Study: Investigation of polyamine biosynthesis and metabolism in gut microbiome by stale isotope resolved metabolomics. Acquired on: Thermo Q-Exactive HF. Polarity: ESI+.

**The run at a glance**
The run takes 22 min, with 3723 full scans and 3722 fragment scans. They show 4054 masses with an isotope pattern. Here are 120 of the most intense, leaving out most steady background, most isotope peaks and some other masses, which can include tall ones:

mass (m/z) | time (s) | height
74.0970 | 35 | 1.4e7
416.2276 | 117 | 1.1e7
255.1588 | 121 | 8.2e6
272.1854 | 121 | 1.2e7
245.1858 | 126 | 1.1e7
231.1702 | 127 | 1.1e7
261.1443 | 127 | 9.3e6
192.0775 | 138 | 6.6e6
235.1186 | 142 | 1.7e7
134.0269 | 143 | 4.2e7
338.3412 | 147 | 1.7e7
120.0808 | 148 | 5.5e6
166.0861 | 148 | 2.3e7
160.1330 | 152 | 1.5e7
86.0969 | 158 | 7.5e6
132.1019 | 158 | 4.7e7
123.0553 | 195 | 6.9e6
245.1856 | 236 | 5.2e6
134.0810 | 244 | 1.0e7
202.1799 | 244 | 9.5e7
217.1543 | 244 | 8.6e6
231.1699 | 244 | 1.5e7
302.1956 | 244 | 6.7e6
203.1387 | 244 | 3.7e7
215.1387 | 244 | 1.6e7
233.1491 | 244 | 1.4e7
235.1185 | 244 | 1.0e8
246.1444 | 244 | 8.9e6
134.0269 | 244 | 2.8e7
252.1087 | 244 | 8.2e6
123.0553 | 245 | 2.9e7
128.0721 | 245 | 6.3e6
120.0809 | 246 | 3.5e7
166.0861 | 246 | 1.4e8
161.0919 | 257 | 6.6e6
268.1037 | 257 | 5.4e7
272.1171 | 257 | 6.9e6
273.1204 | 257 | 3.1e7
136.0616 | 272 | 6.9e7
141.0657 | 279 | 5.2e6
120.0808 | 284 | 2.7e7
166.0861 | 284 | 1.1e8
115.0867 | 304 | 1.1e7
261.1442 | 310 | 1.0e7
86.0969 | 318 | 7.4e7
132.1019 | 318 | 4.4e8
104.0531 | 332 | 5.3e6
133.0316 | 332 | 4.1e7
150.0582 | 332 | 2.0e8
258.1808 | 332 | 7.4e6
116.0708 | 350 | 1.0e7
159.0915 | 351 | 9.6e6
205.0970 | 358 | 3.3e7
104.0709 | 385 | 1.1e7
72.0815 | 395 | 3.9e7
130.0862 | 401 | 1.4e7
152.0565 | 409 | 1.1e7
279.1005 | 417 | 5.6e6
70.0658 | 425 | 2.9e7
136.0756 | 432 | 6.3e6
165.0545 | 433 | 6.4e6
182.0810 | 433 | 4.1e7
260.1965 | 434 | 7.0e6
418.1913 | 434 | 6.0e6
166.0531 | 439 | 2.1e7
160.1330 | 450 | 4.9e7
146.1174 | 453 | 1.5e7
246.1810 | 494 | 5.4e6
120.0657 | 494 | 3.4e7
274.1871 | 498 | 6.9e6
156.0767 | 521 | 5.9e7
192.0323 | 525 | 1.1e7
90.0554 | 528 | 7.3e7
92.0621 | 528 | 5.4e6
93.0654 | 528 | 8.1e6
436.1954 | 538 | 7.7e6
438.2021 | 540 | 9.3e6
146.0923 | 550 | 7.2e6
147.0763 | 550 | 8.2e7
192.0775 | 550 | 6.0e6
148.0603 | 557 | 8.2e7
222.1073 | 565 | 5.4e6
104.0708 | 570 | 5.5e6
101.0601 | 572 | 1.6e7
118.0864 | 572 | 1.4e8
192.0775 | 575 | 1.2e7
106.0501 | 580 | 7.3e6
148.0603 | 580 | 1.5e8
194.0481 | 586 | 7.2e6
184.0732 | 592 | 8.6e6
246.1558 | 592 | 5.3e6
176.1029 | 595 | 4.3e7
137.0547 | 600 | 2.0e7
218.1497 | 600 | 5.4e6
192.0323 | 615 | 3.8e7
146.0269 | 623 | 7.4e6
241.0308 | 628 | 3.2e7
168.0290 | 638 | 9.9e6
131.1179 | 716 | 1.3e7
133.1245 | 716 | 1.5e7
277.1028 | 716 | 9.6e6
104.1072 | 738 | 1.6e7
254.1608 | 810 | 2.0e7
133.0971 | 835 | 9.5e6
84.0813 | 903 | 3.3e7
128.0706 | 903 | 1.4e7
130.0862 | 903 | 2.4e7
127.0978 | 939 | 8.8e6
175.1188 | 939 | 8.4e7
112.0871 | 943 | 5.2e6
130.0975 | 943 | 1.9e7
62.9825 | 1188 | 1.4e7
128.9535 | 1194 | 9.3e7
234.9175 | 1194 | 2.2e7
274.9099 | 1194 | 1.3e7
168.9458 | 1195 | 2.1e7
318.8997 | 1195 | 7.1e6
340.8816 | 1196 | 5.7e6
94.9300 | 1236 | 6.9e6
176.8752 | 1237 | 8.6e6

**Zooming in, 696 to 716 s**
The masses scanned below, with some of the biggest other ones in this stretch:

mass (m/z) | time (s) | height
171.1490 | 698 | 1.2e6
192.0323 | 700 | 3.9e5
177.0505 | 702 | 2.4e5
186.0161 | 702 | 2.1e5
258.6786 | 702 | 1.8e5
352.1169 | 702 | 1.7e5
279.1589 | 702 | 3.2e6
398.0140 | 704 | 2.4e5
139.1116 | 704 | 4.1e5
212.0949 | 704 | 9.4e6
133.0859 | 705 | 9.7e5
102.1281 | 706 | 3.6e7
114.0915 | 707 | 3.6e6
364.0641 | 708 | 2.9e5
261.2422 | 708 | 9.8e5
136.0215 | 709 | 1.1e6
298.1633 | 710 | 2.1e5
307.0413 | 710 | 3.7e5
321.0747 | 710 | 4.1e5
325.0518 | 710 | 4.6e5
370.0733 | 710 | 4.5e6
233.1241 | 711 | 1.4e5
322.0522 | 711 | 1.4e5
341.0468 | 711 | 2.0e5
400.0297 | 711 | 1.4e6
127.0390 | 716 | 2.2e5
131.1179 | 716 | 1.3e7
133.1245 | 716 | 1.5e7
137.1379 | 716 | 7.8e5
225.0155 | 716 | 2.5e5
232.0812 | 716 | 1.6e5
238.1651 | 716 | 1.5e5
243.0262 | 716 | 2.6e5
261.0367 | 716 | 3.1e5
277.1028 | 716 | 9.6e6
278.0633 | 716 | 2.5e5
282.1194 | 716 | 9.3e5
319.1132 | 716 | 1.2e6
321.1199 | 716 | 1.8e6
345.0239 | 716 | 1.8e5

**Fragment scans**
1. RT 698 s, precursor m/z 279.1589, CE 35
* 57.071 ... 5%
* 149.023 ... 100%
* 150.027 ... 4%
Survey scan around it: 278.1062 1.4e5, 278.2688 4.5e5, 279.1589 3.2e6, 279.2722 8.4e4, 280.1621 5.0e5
Fragment formulas: 149.023 C8H5O3+, 57.071 C4H9+. Tentatively Dibutyl phthalate, CCCCOC(=O)c1ccccc1C(=O)OCCCC or a related isomer (C16H22O4, [M+H]+). Confidence 0.55. Likely class: Benzene and substituted derivatives.

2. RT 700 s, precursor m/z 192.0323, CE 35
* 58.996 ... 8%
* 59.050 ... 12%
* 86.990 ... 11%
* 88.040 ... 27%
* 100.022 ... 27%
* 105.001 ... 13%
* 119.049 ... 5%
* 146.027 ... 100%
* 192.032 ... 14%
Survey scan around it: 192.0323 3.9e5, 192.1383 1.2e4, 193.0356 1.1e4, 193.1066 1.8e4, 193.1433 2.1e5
Mass differences fit CH2O2 to 146.027. Assigned ions: 146.027 C5H8NO2S+, 100.022 C4H6NS+. [M+H]+ of C6H9NO4S; best candidate, uncertain: 2-methyl-1,3-thiazolidine-2,4-dicarboxylic acid, CC1(C(=O)O)NC(C(=O)O)CS1. Confidence 0.50. Likely class: Carboxylic acids and derivatives.
Chance of each structure for C6H9NO4S [M+H]+:
2-methyl-1,3-thiazolidine-2,4-dicarboxylic acid, CC1(C(=O)O)NC(C(=O)O)CS1 50%
2-(carboxymethyl)-1,3-thiazolidine-4-carboxylic acid, O=C(O)CC1NC(C(=O)O)CS1 8%
2-methyl-1,3-thiazolidine-2,5-dicarboxylic acid, CC1(C(=O)O)NCC(C(=O)O)S1 5%
thiomorpholine-3,5-dicarboxylic acid, O=C(O)C1CSCC(C(=O)O)N1 4%
none of these 33%

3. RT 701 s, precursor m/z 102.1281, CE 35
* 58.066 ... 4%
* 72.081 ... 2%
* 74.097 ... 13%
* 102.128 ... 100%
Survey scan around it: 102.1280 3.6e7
Mass differences fit C2H4 to 74.097. Peaks explained: 74.097 C4H12N+, 72.081 C4H10N+, 58.066 C3H8N+. [M+H]+ of C6H15N, probably Triethylamine, CCN(CC)CC. Confidence 0.77. Likely class: Organonitrogen compounds.
Chance of each structure for C6H15N [M+H]+:
Triethylamine, CCN(CC)CC 77%
none of these 23%

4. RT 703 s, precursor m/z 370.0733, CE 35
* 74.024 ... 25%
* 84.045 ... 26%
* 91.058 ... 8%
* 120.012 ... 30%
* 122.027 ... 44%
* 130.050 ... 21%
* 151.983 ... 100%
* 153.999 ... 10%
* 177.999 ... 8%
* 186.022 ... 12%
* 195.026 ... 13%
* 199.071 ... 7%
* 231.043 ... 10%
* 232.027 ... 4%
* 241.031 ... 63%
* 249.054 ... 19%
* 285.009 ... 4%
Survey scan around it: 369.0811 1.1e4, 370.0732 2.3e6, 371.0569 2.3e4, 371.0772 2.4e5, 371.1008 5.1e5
Mass differences fit C5H7NO3 to 241.031. Fragments: 186.022 C7H8NO3S+, 130.050 C5H8NO3+, 122.027 C3H8NO2S+, 120.012 C3H6NO2S+, 84.045 C4H6NO+, 74.024 C2H4NO2+. [M+H]+ of C11H19N3O7S2; best candidate, uncertain: NC(CCC(=O)NC(CSSCC(N)C(=O)O)C(=O)O)C(=O)O. Confidence 0.51. Likely class: Carboxylic acids and derivatives.
Chance of each structure for C11H19N3O7S2 [M+H]+:
NC(CCC(=O)NC(CSSCC(N)C(=O)O)C(=O)O)C(=O)O 51%
none of these 49%

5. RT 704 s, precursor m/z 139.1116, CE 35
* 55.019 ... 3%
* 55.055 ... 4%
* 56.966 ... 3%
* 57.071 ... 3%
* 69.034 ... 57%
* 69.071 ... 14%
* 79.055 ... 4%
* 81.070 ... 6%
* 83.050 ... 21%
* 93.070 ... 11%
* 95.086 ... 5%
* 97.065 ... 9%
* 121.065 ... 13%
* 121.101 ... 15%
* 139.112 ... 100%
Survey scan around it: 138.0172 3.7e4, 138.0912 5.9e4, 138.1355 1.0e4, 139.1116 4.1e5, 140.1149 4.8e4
Mass differences fit H2O to 121.101, C3H6 to 97.065, C2H6O to 93.070, C4H8 to 83.050. Fragment formulas: 121.101 C9H13+, 83.050 C5H7O+, 69.034 C4H5O+. [M+H]+ of C9H14O; best candidate, uncertain: Isophorone, CC1=CC(=O)CC(C)(C)C1. Confidence 0.50. Likely class: Organooxygen compounds.
Chance of each structure for C9H14O [M+H]+:
Isophorone, CC1=CC(=O)CC(C)(C)C1 50%
4-ethyl-3,4-dimethylcyclopent-2-en-1-one, CCC1(C)CC(=O)C=C1C 8%
2-ethylidene-4,4-dimethylcyclopentan-1-one, CC=C1CC(C)(C)CC1=O 5%
5-ethyl-3-methylcyclohex-2-en-1-one, CCC1CC(=O)C=C(C)C1 4%
3,6-dimethylcyclohept-2-en-1-one, CC1=CC(=O)CC(C)CC1 4%
none of these 29%

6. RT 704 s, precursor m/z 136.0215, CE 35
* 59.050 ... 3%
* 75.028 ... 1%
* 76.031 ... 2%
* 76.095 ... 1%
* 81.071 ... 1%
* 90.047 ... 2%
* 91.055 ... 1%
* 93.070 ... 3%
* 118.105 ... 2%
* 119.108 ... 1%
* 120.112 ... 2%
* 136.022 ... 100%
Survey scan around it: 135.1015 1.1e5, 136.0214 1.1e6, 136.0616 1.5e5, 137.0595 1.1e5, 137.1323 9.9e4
Unassigned.

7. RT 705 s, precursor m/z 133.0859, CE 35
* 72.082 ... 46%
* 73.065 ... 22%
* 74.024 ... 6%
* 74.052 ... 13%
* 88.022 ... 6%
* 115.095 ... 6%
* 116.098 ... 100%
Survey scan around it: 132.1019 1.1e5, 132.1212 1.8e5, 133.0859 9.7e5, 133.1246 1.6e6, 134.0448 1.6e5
C6H13O3+; most likely C6H12O3 as [M+H]+. No structure assigned. Much of the strong signal is not assigned to this ion. The spectrum may be mixed.

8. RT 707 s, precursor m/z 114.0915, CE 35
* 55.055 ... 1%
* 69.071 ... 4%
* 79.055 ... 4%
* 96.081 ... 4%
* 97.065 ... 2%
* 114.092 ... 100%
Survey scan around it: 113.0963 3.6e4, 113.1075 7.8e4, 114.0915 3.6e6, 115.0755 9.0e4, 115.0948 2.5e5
Mass differences fit NH3 to 97.065, H2O to 96.081, H2O + NH3 to 79.055, CH3NO to 69.071. [M+H]+ of C6H11NO; probably Caprolactam, OC1=NCCCCC1 or a near isomer. Confidence 0.74.
Chance of each structure for C6H11NO [M+H]+:
Caprolactam, OC1=NCCCCC1 36%
Cyclohexanone oxime, ON=C1CCCCC1 7%
none of these 57%

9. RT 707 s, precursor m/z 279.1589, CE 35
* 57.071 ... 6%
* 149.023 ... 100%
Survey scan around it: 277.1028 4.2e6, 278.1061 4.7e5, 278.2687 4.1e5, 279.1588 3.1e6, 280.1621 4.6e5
Peaks explained: 149.023 C8H5O3+, 57.071 C4H9+. Tentatively Dibutyl phthalate, CCCCOC(=O)c1ccccc1C(=O)OCCCC or a related isomer (C16H22O4, [M+H]+). Confidence 0.55. Likely class: Benzene and substituted derivatives.

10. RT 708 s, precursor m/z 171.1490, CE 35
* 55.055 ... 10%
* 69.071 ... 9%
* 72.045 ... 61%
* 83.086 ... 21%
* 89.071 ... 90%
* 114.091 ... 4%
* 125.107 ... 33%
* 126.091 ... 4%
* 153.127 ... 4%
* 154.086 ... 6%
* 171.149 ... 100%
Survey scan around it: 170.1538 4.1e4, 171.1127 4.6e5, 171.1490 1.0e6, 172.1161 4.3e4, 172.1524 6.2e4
Mass differences fit C2H6O to 125.107. Fragments: 125.107 C7H13N2+, 89.071 C3H9N2O+, 83.086 C6H11+, 72.045 C3H6NO+, 69.071 C5H9+, 55.055 C4H7+. C9H19N2O+; most likely C9H18N2O as [M+H]+. No structure assigned. Confidence 0.87.
Chance of each structure for C9H18N2O [M+H]+:
3-Cyclohexyl-1,1-dimethylurea, CN(C)C(=O)NC1CCCCC1 27%
none of these 73%

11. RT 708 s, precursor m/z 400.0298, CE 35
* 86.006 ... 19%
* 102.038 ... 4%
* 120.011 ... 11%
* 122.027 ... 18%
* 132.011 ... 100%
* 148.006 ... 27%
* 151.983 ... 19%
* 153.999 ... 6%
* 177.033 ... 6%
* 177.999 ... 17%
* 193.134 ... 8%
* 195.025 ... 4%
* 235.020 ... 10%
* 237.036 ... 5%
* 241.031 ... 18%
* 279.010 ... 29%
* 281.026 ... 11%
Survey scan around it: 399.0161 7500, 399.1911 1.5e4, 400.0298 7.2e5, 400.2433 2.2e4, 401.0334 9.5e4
Assigned ions: 279.010 C8H11N2O5S2+, 148.006 C4H6NO3S+, 132.011 C4H6NO2S+. C11H18N3O7S3+; most likely C11H17N3O7S3 as [M+H]+. No structure assigned. Confidence 0.83.
Chance of each structure for C11H17N3O7S3 [M+H]+:
NC(CSSCC(NC(=O)C1CSC(C(=O)O)N1)C(=O)O)C(=O)O (in silico) 13%
NC(CSSCC(NC(=O)C1NC(C(=O)O)CS1)C(=O)O)C(=O)O (in silico) 3%
none of these 84%

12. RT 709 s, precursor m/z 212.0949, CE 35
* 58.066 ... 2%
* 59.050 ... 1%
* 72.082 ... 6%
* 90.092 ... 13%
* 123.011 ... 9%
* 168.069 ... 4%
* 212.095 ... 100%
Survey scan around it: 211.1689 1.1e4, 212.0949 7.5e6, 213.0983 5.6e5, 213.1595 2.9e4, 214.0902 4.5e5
Ion formula C7H18NO4S+; adduct and structure open. Confidence 1.00. Likely class: Organic sulfonic acids and derivatives.

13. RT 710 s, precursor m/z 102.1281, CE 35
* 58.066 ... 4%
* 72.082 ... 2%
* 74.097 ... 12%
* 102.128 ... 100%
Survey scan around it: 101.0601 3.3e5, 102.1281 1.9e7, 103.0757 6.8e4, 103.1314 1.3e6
Mass differences fit C2H4 to 74.097. Fragment formulas: 74.097 C4H12N+, 72.082 C4H10N+, 58.066 C3H8N+. [M+H]+ of C6H15N, probably Triethylamine, CCN(CC)CC. Confidence 0.77. Likely class: Organonitrogen compounds.
Chance of each structure for C6H15N [M+H]+:
Triethylamine, CCN(CC)CC 77%
none of these 23%

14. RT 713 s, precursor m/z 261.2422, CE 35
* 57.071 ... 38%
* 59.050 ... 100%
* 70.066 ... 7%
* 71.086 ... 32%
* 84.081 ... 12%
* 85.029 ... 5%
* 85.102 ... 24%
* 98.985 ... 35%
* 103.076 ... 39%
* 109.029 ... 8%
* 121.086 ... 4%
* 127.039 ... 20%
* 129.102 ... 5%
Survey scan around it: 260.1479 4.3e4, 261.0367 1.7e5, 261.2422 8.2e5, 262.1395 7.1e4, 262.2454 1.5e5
Low-mass fragments fit 103.076 C5H11O2+, 85.102 C6H13+.

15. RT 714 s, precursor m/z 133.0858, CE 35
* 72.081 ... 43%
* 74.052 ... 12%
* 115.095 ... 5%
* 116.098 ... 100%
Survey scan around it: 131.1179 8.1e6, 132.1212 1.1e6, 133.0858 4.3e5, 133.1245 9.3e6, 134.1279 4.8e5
C6H13O3+; most likely C6H12O3 as [M+H]+. No structure assigned. Much of the strong signal is not assigned to this ion. The spectrum may be mixed.

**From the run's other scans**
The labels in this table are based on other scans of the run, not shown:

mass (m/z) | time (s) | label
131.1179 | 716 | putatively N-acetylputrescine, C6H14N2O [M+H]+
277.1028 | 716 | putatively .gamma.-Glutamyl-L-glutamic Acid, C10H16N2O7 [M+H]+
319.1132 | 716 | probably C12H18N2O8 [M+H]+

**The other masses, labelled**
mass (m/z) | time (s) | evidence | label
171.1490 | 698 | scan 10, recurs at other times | probably C9H18N2O [M+H]+ (perhaps background, or a peak's tail)
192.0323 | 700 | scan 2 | tentatively 2-methyl-1,3-thiazolidine-2,4-dicarboxylic acid, C6H9NO4S [M+H]+
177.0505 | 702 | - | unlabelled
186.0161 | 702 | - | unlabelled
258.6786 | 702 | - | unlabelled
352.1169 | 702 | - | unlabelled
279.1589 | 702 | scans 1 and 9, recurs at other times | tentatively Dibutyl phthalate or an isomer, C16H22O4 [M+H]+, usually a lab contaminant (perhaps background, or a peak's tail)
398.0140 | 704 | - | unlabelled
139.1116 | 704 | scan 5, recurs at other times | tentatively Isophorone, C9H14O [M+H]+ (perhaps background, or a peak's tail)
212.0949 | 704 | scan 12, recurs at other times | C7H18NO4S+ (perhaps background, or a peak's tail)
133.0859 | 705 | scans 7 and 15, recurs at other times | probably C6H12O3 [M+H]+ (the spectrum may be mixed) (perhaps background, or a peak's tail)
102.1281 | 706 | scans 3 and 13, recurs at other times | likely Triethylamine, C6H15N [M+H]+, usually a lab contaminant (perhaps background, or a peak's tail)
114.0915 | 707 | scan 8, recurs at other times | likely Caprolactam or an isomer, C6H11NO [M+H]+, usually a lab contaminant (perhaps background, or a peak's tail)
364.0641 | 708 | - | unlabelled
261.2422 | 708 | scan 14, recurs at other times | unlabelled (perhaps background, or a peak's tail)
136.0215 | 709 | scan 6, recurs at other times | unlabelled (perhaps background, or a peak's tail)
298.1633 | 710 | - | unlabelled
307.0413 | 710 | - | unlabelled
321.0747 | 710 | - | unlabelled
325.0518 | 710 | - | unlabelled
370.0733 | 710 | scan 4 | tentatively NC(CCC(=O)NC(CSSCC(N)C(=O)O)C(=O)O)C(=O)O, C11H19N3O7S2 [M+H]+
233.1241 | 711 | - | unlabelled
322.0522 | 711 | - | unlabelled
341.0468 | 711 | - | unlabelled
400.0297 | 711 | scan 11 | probably C11H17N3O7S3 [M+H]+
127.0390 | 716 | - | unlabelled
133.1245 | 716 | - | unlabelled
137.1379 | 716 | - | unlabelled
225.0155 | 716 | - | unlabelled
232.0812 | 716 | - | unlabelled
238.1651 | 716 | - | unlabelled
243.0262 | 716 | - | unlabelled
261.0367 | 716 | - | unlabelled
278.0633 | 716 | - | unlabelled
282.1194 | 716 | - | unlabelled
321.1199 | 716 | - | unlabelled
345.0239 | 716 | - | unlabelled